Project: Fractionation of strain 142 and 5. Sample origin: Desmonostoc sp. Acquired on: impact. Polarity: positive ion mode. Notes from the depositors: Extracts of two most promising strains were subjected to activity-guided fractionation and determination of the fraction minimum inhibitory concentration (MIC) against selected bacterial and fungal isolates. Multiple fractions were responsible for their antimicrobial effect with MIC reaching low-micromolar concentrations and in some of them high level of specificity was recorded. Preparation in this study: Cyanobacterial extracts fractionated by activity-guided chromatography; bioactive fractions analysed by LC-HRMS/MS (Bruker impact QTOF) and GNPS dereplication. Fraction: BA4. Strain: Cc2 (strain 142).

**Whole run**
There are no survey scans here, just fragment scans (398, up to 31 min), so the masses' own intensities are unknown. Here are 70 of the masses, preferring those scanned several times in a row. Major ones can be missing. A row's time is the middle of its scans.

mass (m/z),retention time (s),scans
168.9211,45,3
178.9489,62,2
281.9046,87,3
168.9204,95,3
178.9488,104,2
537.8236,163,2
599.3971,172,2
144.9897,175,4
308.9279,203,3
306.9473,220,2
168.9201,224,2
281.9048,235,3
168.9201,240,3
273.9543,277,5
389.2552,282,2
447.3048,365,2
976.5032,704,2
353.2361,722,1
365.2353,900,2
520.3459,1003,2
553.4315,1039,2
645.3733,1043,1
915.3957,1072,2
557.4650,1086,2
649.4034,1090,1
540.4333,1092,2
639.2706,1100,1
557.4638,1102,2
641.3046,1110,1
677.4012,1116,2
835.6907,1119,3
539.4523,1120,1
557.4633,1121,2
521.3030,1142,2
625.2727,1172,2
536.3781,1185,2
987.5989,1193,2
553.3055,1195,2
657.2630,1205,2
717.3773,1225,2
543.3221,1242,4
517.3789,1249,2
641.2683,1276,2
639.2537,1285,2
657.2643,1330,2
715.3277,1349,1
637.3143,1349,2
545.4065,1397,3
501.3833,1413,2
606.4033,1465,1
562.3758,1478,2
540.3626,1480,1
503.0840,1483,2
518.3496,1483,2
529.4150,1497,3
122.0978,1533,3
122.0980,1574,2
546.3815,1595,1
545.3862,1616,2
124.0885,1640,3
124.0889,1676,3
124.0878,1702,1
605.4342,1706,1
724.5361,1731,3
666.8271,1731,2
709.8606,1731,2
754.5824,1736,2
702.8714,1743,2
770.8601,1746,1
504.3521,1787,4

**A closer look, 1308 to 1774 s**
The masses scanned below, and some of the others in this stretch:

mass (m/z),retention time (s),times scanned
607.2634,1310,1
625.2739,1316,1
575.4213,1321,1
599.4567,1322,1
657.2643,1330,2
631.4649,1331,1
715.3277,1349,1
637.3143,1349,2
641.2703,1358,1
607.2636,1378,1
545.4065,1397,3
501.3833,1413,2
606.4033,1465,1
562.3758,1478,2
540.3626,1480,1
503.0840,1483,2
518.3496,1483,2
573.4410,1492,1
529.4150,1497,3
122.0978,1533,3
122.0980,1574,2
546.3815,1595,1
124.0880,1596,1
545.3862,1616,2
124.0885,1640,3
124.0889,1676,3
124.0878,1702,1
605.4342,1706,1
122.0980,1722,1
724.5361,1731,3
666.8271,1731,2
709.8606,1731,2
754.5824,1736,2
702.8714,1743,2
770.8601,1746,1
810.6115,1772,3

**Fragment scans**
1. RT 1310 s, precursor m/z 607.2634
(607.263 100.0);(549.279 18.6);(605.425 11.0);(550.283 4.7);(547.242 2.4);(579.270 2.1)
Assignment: Precursor loses CO to 579.270, C2H4O2 to 547.242. Formula: undetermined. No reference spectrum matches.

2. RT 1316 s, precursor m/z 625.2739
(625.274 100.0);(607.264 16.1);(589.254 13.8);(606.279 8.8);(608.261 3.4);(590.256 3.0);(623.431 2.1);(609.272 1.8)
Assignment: Precursor loses H2O to 607.264, 2 H2O to 589.254. Formula candidates: C32H38FN4O8+ 0.79. The first would be C32H37FN4O8 as [M+H]+. Under C32H38FN4O8+: assigned ions: 607.264 C32H36FN4O7+, 589.254 C32H34FN4O6+. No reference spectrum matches.

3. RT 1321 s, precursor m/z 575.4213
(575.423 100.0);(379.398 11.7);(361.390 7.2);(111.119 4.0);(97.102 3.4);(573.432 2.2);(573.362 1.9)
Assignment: By mass alone: 111.119 C8H15+, 97.102 C7H13+. Formula: undetermined. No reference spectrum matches.

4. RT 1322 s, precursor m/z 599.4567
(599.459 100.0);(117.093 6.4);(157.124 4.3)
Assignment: Tentatively CC(O)CCCCCCCCCCCCCCCCCCCCCC(O)CCOC1OC(CO)C(O)C(O)C1O or a related isomer (C32H64O8, [M+Na]+). This ion alone may not settle the call. (p = 0.52).
Assigned peaks: m/z 599.459 precursor; m/z 157.124 C9H17O2+; m/z 117.093 C6H13O2+

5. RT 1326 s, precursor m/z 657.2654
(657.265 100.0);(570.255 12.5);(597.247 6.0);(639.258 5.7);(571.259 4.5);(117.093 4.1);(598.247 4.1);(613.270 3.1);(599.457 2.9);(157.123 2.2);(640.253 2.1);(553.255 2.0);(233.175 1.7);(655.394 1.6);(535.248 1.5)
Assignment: Precursor loses H2O to 639.258, C2H4O2 to 597.247. Formula candidates: C40H37N2O7+ 0.23. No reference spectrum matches.

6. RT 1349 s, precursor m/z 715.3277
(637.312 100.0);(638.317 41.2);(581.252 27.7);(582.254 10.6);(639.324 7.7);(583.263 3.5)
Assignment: Formula: undetermined. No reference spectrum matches.

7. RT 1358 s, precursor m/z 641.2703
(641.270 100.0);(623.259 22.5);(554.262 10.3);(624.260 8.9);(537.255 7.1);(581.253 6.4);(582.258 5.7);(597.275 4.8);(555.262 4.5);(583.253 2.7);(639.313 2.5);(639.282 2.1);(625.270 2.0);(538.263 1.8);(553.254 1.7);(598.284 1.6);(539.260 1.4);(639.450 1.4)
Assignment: Best ion formula, uncertain: C35H37N4O8+. The call may need more than this one scan. (p = 0.56).
Assigned peaks: m/z 641.270 precursor; m/z 623.259 C35H35N4O7+ (loss of H2O); m/z 597.275 C34H37N4O6+ (loss of CO2); m/z 583.253 C34H35N2O7+ (loss of CH2N2O); m/z 555.262 C32H35N4O5+ (loss of C3H2O3); m/z 554.262 C34H36NO6+ (loss of CHN3O2)

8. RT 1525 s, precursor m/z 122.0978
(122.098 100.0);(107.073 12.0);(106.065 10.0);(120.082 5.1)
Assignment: [M+H]+ of C8H11N; best candidate, uncertain: N,N-Dimethylaniline, CN(C)c1ccccc1. A better scan would help confirm this. (p = 0.52).
Possible structures for C8H11N [M+H]+ (probability): N,N-Dimethylaniline, CN(C)c1ccccc1 (0.52); 2,4,6-Trimethylpyridine, Cc1cc(C)nc(C)c1 (0.04); not listed (0.44)
Assigned peaks: m/z 122.098 precursor; m/z 106.065 C7H8N+ (loss of CH4)

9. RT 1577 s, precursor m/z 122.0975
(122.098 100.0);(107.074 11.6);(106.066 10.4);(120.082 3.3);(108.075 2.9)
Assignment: Tentatively N,N-Dimethylaniline, CN(C)c1ccccc1 or a related isomer (C8H11N, [M+H]+). (p = 0.59).
Possible structures for C8H11N [M+H]+ (probability): N,N-Dimethylaniline, CN(C)c1ccccc1 (0.38); 2,4,6-Trimethylpyridine, Cc1cc(C)nc(C)c1 (0.05); not listed (0.57)
Assigned peaks: m/z 122.098 precursor; m/z 106.066 C7H8N+ (loss of CH4)

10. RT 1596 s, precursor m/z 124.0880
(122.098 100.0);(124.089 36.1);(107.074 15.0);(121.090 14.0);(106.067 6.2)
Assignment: Best ion formula, uncertain: C6H10N3+. The call may need more than this one scan.

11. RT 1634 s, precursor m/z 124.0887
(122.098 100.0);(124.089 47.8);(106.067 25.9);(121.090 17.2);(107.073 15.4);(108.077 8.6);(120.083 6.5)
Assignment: Formula: undetermined. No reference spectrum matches.

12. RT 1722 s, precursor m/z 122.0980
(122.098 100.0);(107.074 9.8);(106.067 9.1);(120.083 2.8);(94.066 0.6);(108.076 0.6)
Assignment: Tentatively N,N-Dimethylaniline, CN(C)c1ccccc1 or a related isomer (C8H11N, [M+H]+). (p = 0.59).
Possible structures for C8H11N [M+H]+ (probability): N,N-Dimethylaniline, CN(C)c1ccccc1 (0.29); 2,4,6-Trimethylpyridine, Cc1cc(C)nc(C)c1 (0.05); not listed (0.66)
Assigned peaks: m/z 122.098 precursor; m/z 106.067 C7H8N+ (loss of CH4); m/z 94.066 C6H8N+ (loss of C2H4)

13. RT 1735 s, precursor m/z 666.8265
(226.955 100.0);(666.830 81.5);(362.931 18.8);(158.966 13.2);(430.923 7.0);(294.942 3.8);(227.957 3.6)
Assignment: Reads as inorganic or metal-containing ion. (p = 0.80)

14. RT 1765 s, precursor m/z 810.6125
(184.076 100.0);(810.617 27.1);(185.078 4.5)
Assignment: Best ion formula, uncertain: C46H85NO8P+. (p = 0.51)

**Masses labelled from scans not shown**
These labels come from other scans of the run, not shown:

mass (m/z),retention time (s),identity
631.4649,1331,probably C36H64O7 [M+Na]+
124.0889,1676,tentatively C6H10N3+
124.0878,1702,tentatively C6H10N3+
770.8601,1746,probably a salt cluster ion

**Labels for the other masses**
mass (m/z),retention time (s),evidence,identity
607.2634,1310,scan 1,unknown
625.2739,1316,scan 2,unknown
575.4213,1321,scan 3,unknown
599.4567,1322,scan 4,"tentatively CC(O)CCCCCCCCCCCCCCCCCCCCCC(O)CCOC1OC(CO)C(O)C(O)C1O or an isomer, C32H64O8 [M+Na]+"
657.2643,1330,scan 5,unknown
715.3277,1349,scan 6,unknown
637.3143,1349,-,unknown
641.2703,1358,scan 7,tentatively C35H37N4O8+
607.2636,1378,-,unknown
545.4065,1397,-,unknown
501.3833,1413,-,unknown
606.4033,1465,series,"probably a PEG-type polymer or detergent, in a series 44.026 Da apart in neutral mass"
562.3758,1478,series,"probably a PEG-type polymer or detergent, in a series 44.026 Da apart in neutral mass"
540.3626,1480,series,"probably a PEG-type polymer or detergent, in a series 44.026 Da apart in neutral mass"
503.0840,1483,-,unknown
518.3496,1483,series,"probably a PEG-type polymer or detergent, in a series 44.026 Da apart in neutral mass"
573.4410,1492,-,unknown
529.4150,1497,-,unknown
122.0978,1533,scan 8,"tentatively N,N-Dimethylaniline, C8H11N [M+H]+, usually a lab contaminant"
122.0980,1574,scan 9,"tentatively N,N-Dimethylaniline or an isomer, C8H11N [M+H]+, usually a lab contaminant"
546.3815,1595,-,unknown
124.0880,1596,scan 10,tentatively C6H10N3+
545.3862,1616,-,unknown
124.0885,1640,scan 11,unknown
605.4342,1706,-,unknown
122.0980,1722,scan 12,"tentatively N,N-Dimethylaniline or an isomer, C8H11N [M+H]+, usually a lab contaminant"
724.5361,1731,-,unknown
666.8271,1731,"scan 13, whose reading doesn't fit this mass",unknown
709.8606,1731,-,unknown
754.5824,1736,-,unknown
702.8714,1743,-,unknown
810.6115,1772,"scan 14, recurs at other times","tentatively C46H85NO8P+ (perhaps background, or a peak's tail)"